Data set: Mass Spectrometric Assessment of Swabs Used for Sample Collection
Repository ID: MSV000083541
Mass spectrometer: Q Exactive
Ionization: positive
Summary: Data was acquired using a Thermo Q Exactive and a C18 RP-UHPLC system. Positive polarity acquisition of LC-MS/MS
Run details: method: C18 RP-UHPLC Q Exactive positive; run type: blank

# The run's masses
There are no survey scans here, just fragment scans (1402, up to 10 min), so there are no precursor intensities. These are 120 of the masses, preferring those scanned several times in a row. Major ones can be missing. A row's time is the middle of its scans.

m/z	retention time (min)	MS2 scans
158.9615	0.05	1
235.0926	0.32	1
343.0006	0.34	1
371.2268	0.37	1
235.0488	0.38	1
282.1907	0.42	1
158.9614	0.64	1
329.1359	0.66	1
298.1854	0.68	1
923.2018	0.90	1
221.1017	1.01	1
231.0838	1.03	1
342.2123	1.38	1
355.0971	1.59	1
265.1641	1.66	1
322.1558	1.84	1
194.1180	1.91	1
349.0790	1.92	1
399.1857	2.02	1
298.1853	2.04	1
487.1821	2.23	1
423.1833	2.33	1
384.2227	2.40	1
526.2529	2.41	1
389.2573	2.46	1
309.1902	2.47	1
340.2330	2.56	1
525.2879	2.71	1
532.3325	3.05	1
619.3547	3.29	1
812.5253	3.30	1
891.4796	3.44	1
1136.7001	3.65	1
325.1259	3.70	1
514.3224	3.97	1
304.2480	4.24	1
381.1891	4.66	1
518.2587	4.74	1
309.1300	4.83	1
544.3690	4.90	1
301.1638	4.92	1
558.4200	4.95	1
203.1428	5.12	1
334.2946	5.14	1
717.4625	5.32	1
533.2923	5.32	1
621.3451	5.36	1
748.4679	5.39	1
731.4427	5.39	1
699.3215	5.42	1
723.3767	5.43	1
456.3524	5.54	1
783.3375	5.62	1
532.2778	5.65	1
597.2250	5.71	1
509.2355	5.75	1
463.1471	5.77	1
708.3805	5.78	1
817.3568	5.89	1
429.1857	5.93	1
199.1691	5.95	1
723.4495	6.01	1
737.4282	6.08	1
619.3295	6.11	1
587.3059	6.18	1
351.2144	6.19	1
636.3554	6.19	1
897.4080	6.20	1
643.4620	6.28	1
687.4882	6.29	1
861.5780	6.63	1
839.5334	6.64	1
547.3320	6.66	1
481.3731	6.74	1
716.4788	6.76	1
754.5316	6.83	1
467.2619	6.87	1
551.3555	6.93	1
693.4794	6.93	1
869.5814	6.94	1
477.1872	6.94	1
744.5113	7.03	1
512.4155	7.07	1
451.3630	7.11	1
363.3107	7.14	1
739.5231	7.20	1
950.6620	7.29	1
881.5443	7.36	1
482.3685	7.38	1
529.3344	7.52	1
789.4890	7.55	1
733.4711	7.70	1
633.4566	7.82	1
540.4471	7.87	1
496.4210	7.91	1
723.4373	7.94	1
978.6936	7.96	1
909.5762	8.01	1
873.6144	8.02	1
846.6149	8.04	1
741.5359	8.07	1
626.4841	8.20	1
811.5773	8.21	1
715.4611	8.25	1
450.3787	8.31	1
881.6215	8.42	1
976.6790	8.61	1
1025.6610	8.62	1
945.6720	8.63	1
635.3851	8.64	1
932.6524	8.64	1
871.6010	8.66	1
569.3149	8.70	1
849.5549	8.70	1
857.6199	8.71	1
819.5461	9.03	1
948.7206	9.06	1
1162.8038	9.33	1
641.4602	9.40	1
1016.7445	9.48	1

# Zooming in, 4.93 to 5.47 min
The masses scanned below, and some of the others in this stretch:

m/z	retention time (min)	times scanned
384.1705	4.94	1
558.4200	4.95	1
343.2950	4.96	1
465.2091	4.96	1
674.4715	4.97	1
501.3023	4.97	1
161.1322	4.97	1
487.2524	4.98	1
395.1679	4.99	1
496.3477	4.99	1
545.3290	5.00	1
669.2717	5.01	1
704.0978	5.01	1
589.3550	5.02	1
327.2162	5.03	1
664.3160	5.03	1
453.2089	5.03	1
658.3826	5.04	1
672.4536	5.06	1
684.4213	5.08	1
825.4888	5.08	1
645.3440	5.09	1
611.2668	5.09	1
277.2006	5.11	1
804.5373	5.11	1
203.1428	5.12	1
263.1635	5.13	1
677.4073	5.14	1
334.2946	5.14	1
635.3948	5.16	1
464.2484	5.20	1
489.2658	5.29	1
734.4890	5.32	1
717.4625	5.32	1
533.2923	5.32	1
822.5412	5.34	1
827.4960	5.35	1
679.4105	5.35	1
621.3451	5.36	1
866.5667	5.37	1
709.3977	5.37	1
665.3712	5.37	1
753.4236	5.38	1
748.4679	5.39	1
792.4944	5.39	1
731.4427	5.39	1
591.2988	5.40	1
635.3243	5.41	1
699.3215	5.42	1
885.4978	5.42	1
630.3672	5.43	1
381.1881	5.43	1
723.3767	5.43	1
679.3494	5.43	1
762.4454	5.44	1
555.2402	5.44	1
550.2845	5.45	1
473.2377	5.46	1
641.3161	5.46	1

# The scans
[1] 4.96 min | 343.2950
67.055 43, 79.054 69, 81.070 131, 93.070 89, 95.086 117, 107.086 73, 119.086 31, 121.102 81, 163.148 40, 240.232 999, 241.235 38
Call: The ion is C19H39N2O3+. Likely class: Carboxylic acids and derivatives.
Peaks: 240.232: C15H30NO+; 163.148: C12H19+; 121.102: C9H13+; 107.086: C8H11+; 95.086: C7H11+; 93.070: C7H9+; 81.070: C6H9+; 79.054: C6H7+; 67.055: C5H7+

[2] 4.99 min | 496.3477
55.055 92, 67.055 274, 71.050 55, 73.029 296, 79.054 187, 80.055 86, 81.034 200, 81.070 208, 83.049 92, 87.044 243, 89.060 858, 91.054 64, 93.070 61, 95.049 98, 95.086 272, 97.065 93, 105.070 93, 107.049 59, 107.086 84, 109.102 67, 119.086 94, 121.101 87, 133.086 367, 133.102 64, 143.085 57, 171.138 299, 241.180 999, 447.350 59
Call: Ion C24H50NO9+, likely [M+NH4]+ of C24H46O9; structure open.
Peaks: 241.180: C14H25O3+; 171.138: C10H19O2+; 143.085: C11H11+; 121.101: C9H13+; 119.086: C9H11+; 109.102: C8H13+; 107.086: C8H11+; 107.049: C7H7O+; 105.070: C8H9+; 97.065: C6H9O+; 95.086: C7H11+; 95.049: C6H7O+; 93.070: C7H9+; 91.054: C7H7+; 89.060: C4H9O2+; 87.044: C4H7O2+; 83.049: C5H7O+; 81.070: C6H9+; 81.034: C5H5O+; 79.054: C6H7+; 73.029: C3H5O2+; 71.050: C4H7O+; 67.055: C5H7+; 55.055: C4H7+

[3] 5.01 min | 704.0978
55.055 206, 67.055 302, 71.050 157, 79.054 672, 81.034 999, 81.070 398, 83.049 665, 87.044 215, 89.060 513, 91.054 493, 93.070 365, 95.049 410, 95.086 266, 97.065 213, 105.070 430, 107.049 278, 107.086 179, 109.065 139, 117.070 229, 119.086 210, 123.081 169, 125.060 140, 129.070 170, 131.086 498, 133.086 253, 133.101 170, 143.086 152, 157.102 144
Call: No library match. Formula: undetermined. Low-mass fragments fit 157.102 C12H13+, 143.086 C11H11+, 131.086 C10H11+, 129.070 C10H9+, 125.060 C7H9O2+, 123.081 C8H11O+, 119.086 C9H11+, 117.070 C9H9+, 109.065 C7H9O+, 107.086 C8H11+, 107.049 C7H7O+, 105.070 C8H9+, 97.065 C6H9O+, 95.086 C7H11+, 95.049 C6H7O+, 93.070 C7H9+, 91.054 C7H7+, 89.060 C4H9O2+, 87.044 C4H7O2+, 83.049 C5H7O+, 81.070 C6H9+, 81.034 C5H5O+, 79.054 C6H7+, 71.050 C4H7O+, 67.055 C5H7+, 55.055 C4H7+.

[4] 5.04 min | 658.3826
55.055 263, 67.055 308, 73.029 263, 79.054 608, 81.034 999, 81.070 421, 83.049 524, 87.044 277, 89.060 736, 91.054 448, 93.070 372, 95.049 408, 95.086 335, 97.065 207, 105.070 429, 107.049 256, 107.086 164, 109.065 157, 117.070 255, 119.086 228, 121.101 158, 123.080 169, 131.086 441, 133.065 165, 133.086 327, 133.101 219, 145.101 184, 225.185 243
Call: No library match. Formula: undetermined. Low-mass fragments fit 145.101 C11H13+, 131.086 C10H11+, 123.080 C8H11O+, 121.101 C9H13+, 119.086 C9H11+, 117.070 C9H9+, 109.065 C7H9O+, 107.086 C8H11+, 107.049 C7H7O+, 105.070 C8H9+, 97.065 C6H9O+, 95.086 C7H11+, 95.049 C6H7O+, 93.070 C7H9+, 91.054 C7H7+, 89.060 C4H9O2+, 87.044 C4H7O2+, 83.049 C5H7O+, 81.070 C6H9+, 81.034 C5H5O+, 79.054 C6H7+, 73.029 C3H5O2+, 67.055 C5H7+, 55.055 C4H7+.

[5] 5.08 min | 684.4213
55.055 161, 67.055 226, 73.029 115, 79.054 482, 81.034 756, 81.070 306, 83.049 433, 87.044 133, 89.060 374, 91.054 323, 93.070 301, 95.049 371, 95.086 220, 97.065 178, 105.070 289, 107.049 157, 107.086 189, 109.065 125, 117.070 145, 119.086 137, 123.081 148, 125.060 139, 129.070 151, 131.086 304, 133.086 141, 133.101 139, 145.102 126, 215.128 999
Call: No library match. Ranked ion formulas (unconfirmed): C36H63NO9P+, score 0.18. Low-mass fragments fit 145.102 C11H13+, 131.086 C10H11+, 129.070 C10H9+, 125.060 C7H9O2+, 123.081 C8H11O+, 119.086 C9H11+, 117.070 C9H9+, 109.065 C7H9O+, 107.086 C8H11+, 107.049 C7H7O+, 105.070 C8H9+, 97.065 C6H9O+, 95.086 C7H11+, 95.049 C6H7O+, 93.070 C7H9+, 91.054 C7H7+, 89.060 C4H9O2+, 87.044 C4H7O2+, 83.049 C5H7O+, 81.070 C6H9+, 81.034 C5H5O+, 79.054 C6H7+, 73.029 C3H5O2+, 67.055 C5H7+, 55.055 C4H7+.

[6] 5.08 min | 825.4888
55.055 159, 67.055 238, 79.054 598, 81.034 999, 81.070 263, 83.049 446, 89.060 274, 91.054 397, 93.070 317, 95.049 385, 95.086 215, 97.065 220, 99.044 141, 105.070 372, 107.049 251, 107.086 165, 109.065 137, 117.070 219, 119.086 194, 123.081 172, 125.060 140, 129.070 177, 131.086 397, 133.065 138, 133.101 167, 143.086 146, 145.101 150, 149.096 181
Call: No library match. Formula: undetermined. Low-mass fragments fit 149.096 C10H13O+, 145.101 C11H13+, 143.086 C11H11+, 131.086 C10H11+, 129.070 C10H9+, 125.060 C7H9O2+, 123.081 C8H11O+, 119.086 C9H11+, 117.070 C9H9+, 109.065 C7H9O+, 107.086 C8H11+, 107.049 C7H7O+, 105.070 C8H9+, 99.044 C5H7O2+, 97.065 C6H9O+, 95.086 C7H11+, 95.049 C6H7O+, 93.070 C7H9+, 91.054 C7H7+, 89.060 C4H9O2+, 83.049 C5H7O+, 81.070 C6H9+, 81.034 C5H5O+, 79.054 C6H7+, 67.055 C5H7+, 55.055 C4H7+.

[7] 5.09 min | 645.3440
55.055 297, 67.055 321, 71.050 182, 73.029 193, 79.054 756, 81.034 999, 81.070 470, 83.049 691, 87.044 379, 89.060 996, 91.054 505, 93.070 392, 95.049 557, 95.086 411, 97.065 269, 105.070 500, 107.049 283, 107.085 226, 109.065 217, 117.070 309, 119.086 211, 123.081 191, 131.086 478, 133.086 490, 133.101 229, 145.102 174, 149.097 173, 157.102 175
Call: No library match. Ranked ion formulas (unconfirmed): C27H53N2O15+, score 0.17. Low-mass fragments fit 157.102 C12H13+, 149.097 C10H13O+, 145.102 C11H13+, 131.086 C10H11+, 123.081 C8H11O+, 119.086 C9H11+, 117.070 C9H9+, 109.065 C7H9O+, 107.085 C8H11+, 107.049 C7H7O+, 105.070 C8H9+, 97.065 C6H9O+, 95.086 C7H11+, 95.049 C6H7O+, 93.070 C7H9+, 91.054 C7H7+, 89.060 C4H9O2+, 87.044 C4H7O2+, 83.049 C5H7O+, 81.070 C6H9+, 81.034 C5H5O+, 79.054 C6H7+, 73.029 C3H5O2+, 71.050 C4H7O+, 67.055 C5H7+, 55.055 C4H7+.

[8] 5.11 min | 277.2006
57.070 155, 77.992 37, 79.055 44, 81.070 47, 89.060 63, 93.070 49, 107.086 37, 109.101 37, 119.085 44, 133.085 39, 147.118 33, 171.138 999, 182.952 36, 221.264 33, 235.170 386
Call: Ion C14H29O5+, likely [M+H]+ of C14H28O5; structure open. Likely class: Fatty Acyls.
Peaks: 171.138: C10H19O2+; 119.085: C9H11+; 93.070: C7H9+; 89.060: C4H9O2+; 81.070: C6H9+; 79.055: C6H7+; 57.070: C4H9+
Chance of each structure for C14H28O5 [M+H]+: 0.34 2-[2-(2-hydroxyethoxy)ethoxy]ethyl octanoate, CCCCCCCC(=O)OCCOCCOCCO; 0.04 2-[2-(2-hydroxyethoxy)ethoxy]ethyl 2-ethylhexanoate, CCCCC(CC)C(=O)OCCOCCOCCO; 0.62 something else

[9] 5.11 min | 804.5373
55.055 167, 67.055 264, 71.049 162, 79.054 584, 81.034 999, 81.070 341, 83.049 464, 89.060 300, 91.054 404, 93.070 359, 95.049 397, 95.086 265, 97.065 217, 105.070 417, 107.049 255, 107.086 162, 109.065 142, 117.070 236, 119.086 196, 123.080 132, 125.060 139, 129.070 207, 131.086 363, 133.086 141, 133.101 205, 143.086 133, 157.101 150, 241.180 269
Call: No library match. Formula: undetermined. Low-mass fragments fit 157.101 C12H13+, 143.086 C11H11+, 131.086 C10H11+, 129.070 C10H9+, 125.060 C7H9O2+, 123.080 C8H11O+, 119.086 C9H11+, 117.070 C9H9+, 109.065 C7H9O+, 107.086 C8H11+, 107.049 C7H7O+, 105.070 C8H9+, 97.065 C6H9O+, 95.086 C7H11+, 95.049 C6H7O+, 93.070 C7H9+, 91.054 C7H7+, 89.060 C4H9O2+, 83.049 C5H7O+, 81.070 C6H9+, 81.034 C5H5O+, 79.054 C6H7+, 71.049 C4H7O+, 67.055 C5H7+, 55.055 C4H7+.

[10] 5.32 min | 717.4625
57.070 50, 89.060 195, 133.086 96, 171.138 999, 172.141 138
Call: [M+H]+ of C34H68O15, probably CCCCCCCC(=O)OCCOCCOCCOCCOCCOCCOCCOCCOCCOCCOCCOCCOCCO. Likely class: Fatty Acyls.
Peaks: 171.138: C10H19O2+; 89.060: C4H9O2+; 57.070: C4H9+
Chance of each structure for C34H68O15 [M+H]+: 0.74 CCCCCCCC(=O)OCCOCCOCCOCCOCCOCCOCCOCCOCCOCCOCCOCCOCCO; 0.26 something else

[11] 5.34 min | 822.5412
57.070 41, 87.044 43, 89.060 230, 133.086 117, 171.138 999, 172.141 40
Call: [M+NH4]+ of C38H76O17, probably CCCCCCCC(=O)OCCOCCOCCOCCOCCOCCOCCOCCOCCOCCOCCOCCOCCOCCOCCO. Likely class: Fatty Acyls.
Peaks: 171.138: C10H19O2+; 89.060: C4H9O2+; 87.044: C4H7O2+; 57.070: C4H9+
Chance of each structure for C38H76O17 [M+NH4]+: 0.73 CCCCCCCC(=O)OCCOCCOCCOCCOCCOCCOCCOCCOCCOCCOCCOCCOCCOCCOCCO; 0.04 CCCCC(CC)C(=O)OCCOCCOCCOCCOCCOCCOCCOCCOCCOCCOCCOCCOCCOCCOCCO; 0.23 something else

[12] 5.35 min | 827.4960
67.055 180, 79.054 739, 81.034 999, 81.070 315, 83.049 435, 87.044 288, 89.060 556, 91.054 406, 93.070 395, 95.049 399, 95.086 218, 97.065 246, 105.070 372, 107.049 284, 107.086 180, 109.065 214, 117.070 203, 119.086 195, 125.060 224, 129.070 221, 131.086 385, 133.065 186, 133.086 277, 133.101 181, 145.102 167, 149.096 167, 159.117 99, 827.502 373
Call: Appears at about the same time as scan 11, and the two masses fit one molecule, C38H76O17, as [M+NH4]+ there and [M+Na]+ here. Tentatively CCCCCCCC(=O)OCCOCCOCCOCCOCCOCCOCCOCCOCCOCCOCCOCCOCCOCCOCCO (C38H76O17, [M+Na]+). Likely class: Fatty Acyls. This ion alone may not settle the call.
Peaks: 827.502: C38H76NaO17+ (precursor); 159.117: C12H15+; 149.096: C10H13O+; 145.102: C11H13+; 133.065: C9H9O+; 131.086: C10H11+; 129.070: C10H9+; 125.060: C7H9O2+; 119.086: C9H11+; 117.070: C9H9+; 109.065: C7H9O+; 107.086: C8H11+; 107.049: C7H7O+; 105.070: C8H9+; 97.065: C6H9O+; 95.086: C7H11+; 95.049: C6H7O+; 93.070: C7H9+; 91.054: C7H7+; 89.060: C4H9O2+; 87.044: C4H7O2+; 83.049: C5H7O+; 81.070: C6H9+; 81.034: C5H5O+; 79.054: C6H7+; 67.055: C5H7+

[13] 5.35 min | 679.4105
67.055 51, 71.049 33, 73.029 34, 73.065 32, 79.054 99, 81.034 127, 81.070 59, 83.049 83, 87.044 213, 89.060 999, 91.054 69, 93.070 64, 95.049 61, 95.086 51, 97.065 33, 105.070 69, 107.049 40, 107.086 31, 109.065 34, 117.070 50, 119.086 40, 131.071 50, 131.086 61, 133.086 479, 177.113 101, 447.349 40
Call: Ion C30H63O16+, likely [M+H]+ of C30H62O16; structure open. Likely class: Organooxygen compounds.
Peaks: 131.086: C10H11+; 131.071: C6H11O3+; 117.070: C9H9+; 105.070: C8H9+; 95.086: C7H11+; 95.049: C6H7O+; 93.070: C7H9+; 91.054: C7H7+; 89.060: C4H9O2+; 87.044: C4H7O2+; 83.049: C5H7O+; 81.070: C6H9+; 81.034: C5H5O+; 79.054: C6H7+; 67.055: C5H7+

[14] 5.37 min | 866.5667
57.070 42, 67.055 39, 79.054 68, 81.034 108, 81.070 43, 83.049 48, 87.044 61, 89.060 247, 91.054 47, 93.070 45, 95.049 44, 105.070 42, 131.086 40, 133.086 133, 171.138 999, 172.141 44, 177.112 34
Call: Tentatively CCCCCCCC(=O)OCCOCCOCCOCCOCCOCCOCCOCCOCCOCCOCCOCCOCCOCCOCCOCCO (C40H80O18, [M+NH4]+). Likely class: Fatty Acyls.
Peaks: 171.138: C10H19O2+; 131.086: C10H11+; 105.070: C8H9+; 95.049: C6H7O+; 93.070: C7H9+; 91.054: C7H7+; 89.060: C4H9O2+; 87.044: C4H7O2+; 83.049: C5H7O+; 81.070: C6H9+; 81.034: C5H5O+; 79.054: C6H7+; 57.070: C4H9+
Chance of each structure for C40H80O18 [M+NH4]+: 0.70 CCCCCCCC(=O)OCCOCCOCCOCCOCCOCCOCCOCCOCCOCCOCCOCCOCCOCCOCCOCCO; 0.30 something else

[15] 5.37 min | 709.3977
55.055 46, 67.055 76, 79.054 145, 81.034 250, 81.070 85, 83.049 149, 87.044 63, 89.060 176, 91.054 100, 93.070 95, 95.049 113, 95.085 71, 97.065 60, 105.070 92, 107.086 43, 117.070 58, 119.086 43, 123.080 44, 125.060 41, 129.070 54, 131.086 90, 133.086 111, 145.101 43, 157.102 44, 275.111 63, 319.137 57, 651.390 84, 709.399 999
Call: Ion C32H62NaO15+, likely [M+Na]+ of C32H62O15; structure open.
Peaks: 709.399: C32H62NaO15+ (precursor); 319.137: C12H24NaO8+; 275.111: C10H20NaO7+; 157.102: C12H13+; 145.101: C11H13+; 131.086: C10H11+; 129.070: C10H9+; 125.060: C7H9O2+; 123.080: C8H11O+; 119.086: C9H11+; 117.070: C9H9+; 107.086: C8H11+; 105.070: C8H9+; 97.065: C6H9O+; 95.085: C7H11+; 95.049: C6H7O+; 93.070: C7H9+; 91.054: C7H7+; 89.060: C4H9O2+; 87.044: C4H7O2+; 83.049: C5H7O+; 81.070: C6H9+; 81.034: C5H5O+; 79.054: C6H7+; 67.055: C5H7+; 55.055: C4H7+
Chance of each structure for C32H62O15 [M+Na]+: 0.18 CCCCCCCC(=O)OCCOCCOCCOCCOCCOCCOCCOCCOCCOCCOCCOCC(=O)O; 0.15 CCCCC(CC)C(=O)OCCOCCOCCOCCOCCOCCOCCOCCOCCOCCOCCOCC(=O)O; 0.67 something else

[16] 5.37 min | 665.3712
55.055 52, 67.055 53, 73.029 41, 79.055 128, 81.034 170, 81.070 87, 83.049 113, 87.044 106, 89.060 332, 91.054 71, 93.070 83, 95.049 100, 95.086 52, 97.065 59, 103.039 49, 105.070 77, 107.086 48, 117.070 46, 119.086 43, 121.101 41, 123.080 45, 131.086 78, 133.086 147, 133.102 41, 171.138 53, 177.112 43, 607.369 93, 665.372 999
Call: Ion C30H58NaO14+, likely [M+Na]+ of C30H58O14; structure open. This ion alone may not settle the call.
Peaks: 665.372: C30H58NaO14+ (precursor); 171.138: C10H19O2+; 131.086: C10H11+; 123.080: C8H11O+; 121.101: C9H13+; 119.086: C9H11+; 117.070: C9H9+; 107.086: C8H11+; 105.070: C8H9+; 103.039: C4H7O3+; 97.065: C6H9O+; 95.086: C7H11+; 95.049: C6H7O+; 93.070: C7H9+; 91.054: C7H7+; 89.060: C4H9O2+; 87.044: C4H7O2+; 83.049: C5H7O+; 81.070: C6H9+; 81.034: C5H5O+; 79.055: C6H7+; 73.029: C3H5O2+; 67.055: C5H7+; 55.055: C4H7+

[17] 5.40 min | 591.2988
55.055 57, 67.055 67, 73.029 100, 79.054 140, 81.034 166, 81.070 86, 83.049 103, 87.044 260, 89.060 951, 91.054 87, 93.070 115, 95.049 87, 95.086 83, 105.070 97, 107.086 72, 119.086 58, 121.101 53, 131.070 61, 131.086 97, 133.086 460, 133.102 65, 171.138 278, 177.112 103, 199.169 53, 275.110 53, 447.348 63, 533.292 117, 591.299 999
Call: Best ion formula, uncertain: C26H48NaO13+.
Peaks: 591.299: C26H48NaO13+ (precursor); 533.292: C24H46NaO11+; 275.110: C10H20NaO7+; 199.169: C12H23O2+; 171.138: C10H19O2+; 131.086: C10H11+; 131.070: C6H11O3+; 121.101: C9H13+; 119.086: C9H11+; 107.086: C8H11+; 105.070: C8H9+; 95.086: C7H11+; 95.049: C6H7O+; 93.070: C7H9+; 91.054: C7H7+; 89.060: C4H9O2+; 87.044: C4H7O2+; 83.049: C5H7O+; 81.070: C6H9+; 81.034: C5H5O+; 79.054: C6H7+; 73.029: C3H5O2+; 67.055: C5H7+; 55.055: C4H7+

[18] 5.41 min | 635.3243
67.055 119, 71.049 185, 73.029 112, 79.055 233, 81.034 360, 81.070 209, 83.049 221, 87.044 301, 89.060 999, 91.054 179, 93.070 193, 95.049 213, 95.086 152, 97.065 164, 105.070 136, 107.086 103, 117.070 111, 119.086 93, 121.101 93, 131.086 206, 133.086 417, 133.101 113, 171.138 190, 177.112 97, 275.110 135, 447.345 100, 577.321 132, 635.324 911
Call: Best ion formula, uncertain: C28H52NaO14+.
Peaks: 635.324: C28H52NaO14+ (precursor); 275.110: C10H20NaO7+; 171.138: C10H19O2+; 131.086: C10H11+; 121.101: C9H13+; 119.086: C9H11+; 117.070: C9H9+; 107.086: C8H11+; 105.070: C8H9+; 97.065: C6H9O+; 95.086: C7H11+; 95.049: C6H7O+; 93.070: C7H9+; 91.054: C7H7+; 89.060: C4H9O2+; 87.044: C4H7O2+; 83.049: C5H7O+; 81.070: C6H9+; 81.034: C5H5O+; 79.055: C6H7+; 73.029: C3H5O2+; 71.049: C4H7O+; 67.055: C5H7+

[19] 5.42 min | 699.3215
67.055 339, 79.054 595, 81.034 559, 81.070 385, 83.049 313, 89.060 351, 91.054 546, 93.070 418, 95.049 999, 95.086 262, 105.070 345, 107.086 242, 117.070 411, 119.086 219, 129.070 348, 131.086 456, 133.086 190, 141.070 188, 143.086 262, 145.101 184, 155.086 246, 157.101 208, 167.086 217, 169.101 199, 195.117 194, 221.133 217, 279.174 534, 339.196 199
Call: Best ion formula, uncertain: C34H51O15+. This scan alone may not settle the call.
Peaks: 339.196: C22H27O3+; 279.174: C20H23O+; 221.133: C17H17+; 195.117: C15H15+; 169.101: C13H13+; 167.086: C13H11+; 157.101: C12H13+; 155.086: C12H11+; 145.101: C11H13+; 143.086: C11H11+; 141.070: C11H9+; 131.086: C10H11+; 129.070: C10H9+; 119.086: C9H11+; 117.070: C9H9+; 107.086: C8H11+; 105.070: C8H9+; 95.086: C7H11+; 95.049: C6H7O+; 93.070: C7H9+; 91.054: C7H7+; 89.060: C4H9O2+; 83.049: C5H7O+; 81.070: C6H9+; 81.034: C5H5O+; 79.054: C6H7+; 67.055: C5H7+

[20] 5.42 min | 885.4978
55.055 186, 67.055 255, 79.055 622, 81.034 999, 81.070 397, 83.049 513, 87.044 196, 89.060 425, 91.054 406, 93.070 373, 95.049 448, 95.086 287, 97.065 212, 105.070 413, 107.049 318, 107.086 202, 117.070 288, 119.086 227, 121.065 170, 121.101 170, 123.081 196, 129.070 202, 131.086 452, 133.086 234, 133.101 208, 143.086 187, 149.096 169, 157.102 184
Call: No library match. Formula: undetermined. Low-mass fragments fit 157.102 C12H13+, 143.086 C11H11+, 131.086 C10H11+, 129.070 C10H9+, 123.081 C8H11O+, 121.101 C9H13+, 121.065 C8H9O+, 119.086 C9H11+, 117.070 C9H9+, 107.086 C8H11+, 107.049 C7H7O+, 105.070 C8H9+, 97.065 C6H9O+, 95.086 C7H11+, 95.049 C6H7O+, 93.070 C7H9+, 91.054 C7H7+, 89.060 C4H9O2+, 87.044 C4H7O2+, 83.049 C5H7O+, 81.070 C6H9+, 81.034 C5H5O+, 79.055 C6H7+, 67.055 C5H7+, 55.055 C4H7+.

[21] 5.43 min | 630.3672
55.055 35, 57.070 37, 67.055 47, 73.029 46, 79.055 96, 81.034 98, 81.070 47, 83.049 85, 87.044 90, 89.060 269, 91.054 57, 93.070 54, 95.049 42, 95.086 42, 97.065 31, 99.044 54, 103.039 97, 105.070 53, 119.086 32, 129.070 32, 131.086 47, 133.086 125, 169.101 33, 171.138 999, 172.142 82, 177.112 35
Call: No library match. Formula: undetermined. Low-mass fragments fit 171.138 C10H19O2+, 105.070 C8H9+, 103.039 C4H7O3+, 99.044 C5H7O2+, 93.070 C7H9+, 91.054 C7H7+, 89.060 C4H9O2+, 87.044 C4H7O2+, 83.049 C5H7O+, 81.034 C5H5O+, 79.055 C6H7+.

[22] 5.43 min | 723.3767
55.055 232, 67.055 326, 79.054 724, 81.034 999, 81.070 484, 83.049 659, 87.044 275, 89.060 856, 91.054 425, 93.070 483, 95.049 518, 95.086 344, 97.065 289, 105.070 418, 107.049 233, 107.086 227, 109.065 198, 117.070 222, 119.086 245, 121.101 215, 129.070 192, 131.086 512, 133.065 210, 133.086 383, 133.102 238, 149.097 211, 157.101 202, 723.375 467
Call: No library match. Ranked ion formulas (unconfirmed): C34H59O16+, score 0.28; C41H55O11+, score 0.11. Low-mass fragments fit 157.101 C12H13+, 149.097 C10H13O+, 131.086 C10H11+, 129.070 C10H9+, 121.101 C9H13+, 119.086 C9H11+, 117.070 C9H9+, 109.065 C7H9O+, 107.086 C8H11+, 107.049 C7H7O+, 105.070 C8H9+, 97.065 C6H9O+, 95.086 C7H11+, 95.049 C6H7O+, 93.070 C7H9+, 91.054 C7H7+, 89.060 C4H9O2+, 87.044 C4H7O2+, 83.049 C5H7O+, 81.070 C6H9+, 81.034 C5H5O+, 79.054 C6H7+, 67.055 C5H7+, 55.055 C4H7+.

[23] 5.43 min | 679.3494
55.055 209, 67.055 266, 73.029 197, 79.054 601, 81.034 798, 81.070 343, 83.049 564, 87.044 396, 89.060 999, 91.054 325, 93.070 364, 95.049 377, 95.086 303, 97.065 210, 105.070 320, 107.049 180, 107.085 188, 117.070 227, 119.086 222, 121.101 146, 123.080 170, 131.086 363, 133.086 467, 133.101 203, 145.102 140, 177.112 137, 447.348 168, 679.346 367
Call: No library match. Ranked ion formulas (unconfirmed): C27H55N2O17+, score 0.17; C39H51O10+, score 0.13. Low-mass fragments fit 145.102 C11H13+, 131.086 C10H11+, 123.080 C8H11O+, 121.101 C9H13+, 119.086 C9H11+, 117.070 C9H9+, 107.085 C8H11+, 107.049 C7H7O+, 105.070 C8H9+, 97.065 C6H9O+, 95.086 C7H11+, 95.049 C6H7O+, 93.070 C7H9+, 91.054 C7H7+, 89.060 C4H9O2+, 87.044 C4H7O2+, 83.049 C5H7O+, 81.070 C6H9+, 81.034 C5H5O+, 79.054 C6H7+, 73.029 C3H5O2+, 67.055 C5H7+, 55.055 C4H7+.

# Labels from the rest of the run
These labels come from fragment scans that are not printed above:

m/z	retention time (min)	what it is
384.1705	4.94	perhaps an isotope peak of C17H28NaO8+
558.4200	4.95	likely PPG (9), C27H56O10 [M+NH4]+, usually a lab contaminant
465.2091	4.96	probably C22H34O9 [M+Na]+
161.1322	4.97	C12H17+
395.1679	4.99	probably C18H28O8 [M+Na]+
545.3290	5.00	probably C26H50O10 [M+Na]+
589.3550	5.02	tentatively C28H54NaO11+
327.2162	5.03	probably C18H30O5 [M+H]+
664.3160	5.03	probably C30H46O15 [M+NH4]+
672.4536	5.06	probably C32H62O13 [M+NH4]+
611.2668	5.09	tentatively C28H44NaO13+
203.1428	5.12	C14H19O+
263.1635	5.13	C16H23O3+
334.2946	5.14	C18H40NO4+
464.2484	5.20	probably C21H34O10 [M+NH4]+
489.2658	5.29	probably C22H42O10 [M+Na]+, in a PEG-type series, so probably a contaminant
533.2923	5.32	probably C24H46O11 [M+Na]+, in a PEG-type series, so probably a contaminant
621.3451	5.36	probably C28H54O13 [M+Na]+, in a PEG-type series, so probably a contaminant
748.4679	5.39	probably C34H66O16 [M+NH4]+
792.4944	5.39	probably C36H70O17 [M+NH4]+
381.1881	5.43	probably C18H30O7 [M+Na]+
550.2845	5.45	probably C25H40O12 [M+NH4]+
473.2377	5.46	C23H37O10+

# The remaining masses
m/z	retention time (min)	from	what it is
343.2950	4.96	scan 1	C19H39N2O3+
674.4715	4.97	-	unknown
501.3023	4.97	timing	probably [M+Na]+ of the molecule that gives 496.3477 (C24H46O9)
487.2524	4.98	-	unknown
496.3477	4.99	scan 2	probably C24H46O9 [M+NH4]+
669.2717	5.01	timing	probably [M+Na]+ of the molecule that gives 664.3160 (C30H46O15)
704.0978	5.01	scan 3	unknown
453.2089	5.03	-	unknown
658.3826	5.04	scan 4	unknown
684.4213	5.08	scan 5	unknown
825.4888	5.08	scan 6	unknown
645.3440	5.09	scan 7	unknown
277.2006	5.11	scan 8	probably C14H28O5 [M+H]+
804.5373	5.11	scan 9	unknown
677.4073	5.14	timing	probably [M+Na]+ of the molecule that gives 672.4536 (C32H62O13)
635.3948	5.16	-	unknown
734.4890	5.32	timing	probably [M+NH4]+ of the molecule that gives 717.4625 (C34H68O15), usually a lab contaminant
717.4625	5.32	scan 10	likely CCCCCCCC(=O)OCCOCCOCCOCCOCCOCCOCCOCCOCCOCCOCCOCCOCCO, C34H68O15 [M+H]+, usually a lab contaminant
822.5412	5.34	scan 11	likely CCCCCCCC(=O)OCCOCCOCCOCCOCCOCCOCCOCCOCCOCCOCCOCCOCCOCCOCCO, C38H76O17 [M+NH4]+, usually a lab contaminant
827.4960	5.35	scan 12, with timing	probably [M+Na]+ of the molecule that gives 822.5412 (C38H76O17), usually a lab contaminant
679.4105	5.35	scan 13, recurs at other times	probably C30H62O16 [M+H]+ (perhaps background, or a peak's tail)
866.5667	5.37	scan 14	tentatively CCCCCCCC(=O)OCCOCCOCCOCCOCCOCCOCCOCCOCCOCCOCCOCCOCCOCCOCCOCCO, C40H80O18 [M+NH4]+, usually a lab contaminant
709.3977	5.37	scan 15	probably C32H62O15 [M+Na]+, in a PEG-type series, so probably a contaminant
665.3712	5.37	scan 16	probably C30H58O14 [M+Na]+, in a PEG-type series, so probably a contaminant
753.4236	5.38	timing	probably [M+Na]+ of the molecule that gives 748.4679 (C34H66O16)
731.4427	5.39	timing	probably [M+H]+ of the molecule that gives 748.4679 (C34H66O16)
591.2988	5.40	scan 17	tentatively C26H48NaO13+
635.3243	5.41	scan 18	tentatively C28H52NaO14+
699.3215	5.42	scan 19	tentatively C34H51O15+
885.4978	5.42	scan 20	unknown
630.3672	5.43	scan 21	unknown
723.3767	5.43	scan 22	unknown
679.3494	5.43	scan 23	unknown
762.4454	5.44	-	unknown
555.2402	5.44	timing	probably [M+Na]+ of the molecule that gives 550.2845 (C25H40O12)
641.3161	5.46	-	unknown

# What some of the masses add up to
- At 4.99 min, 2 masses probably come from one molecule, C24H46O9: 496.3477 [M+NH4]+ and 501.3023 [M+Na]+.
- At 5.03 min, 2 masses probably come from one molecule, C30H46O15: 664.3160 [M+NH4]+ and 669.2717 [M+Na]+.
- At 5.06 min, 2 masses probably come from one molecule, C32H62O13: 672.4536 [M+NH4]+ and 677.4073 [M+Na]+.
- At 5.32 min, 2 masses probably come from one molecule, likely CCCCCCCC(=O)OCCOCCOCCOCCOCCOCCOCCOCCOCCOCCOCCOCCOCCO (C34H68O15), usually a lab contaminant: 717.4625 [M+H]+ and 734.4890 [M+NH4]+.
- At 5.34 min, 2 masses probably come from one molecule, likely CCCCCCCC(=O)OCCOCCOCCOCCOCCOCCOCCOCCOCCOCCOCCOCCOCCOCCOCCO (C38H76O17), usually a lab contaminant: 822.5412 [M+NH4]+ and 827.4960 [M+Na]+.
- At 5.39 min, 3 masses probably come from one molecule, C34H66O16: 748.4679 [M+NH4]+, 731.4427 [M+H]+ and 753.4236 [M+Na]+.
- At 5.45 min, 2 masses probably come from one molecule, C25H40O12: 550.2845 [M+NH4]+ and 555.2402 [M+Na]+.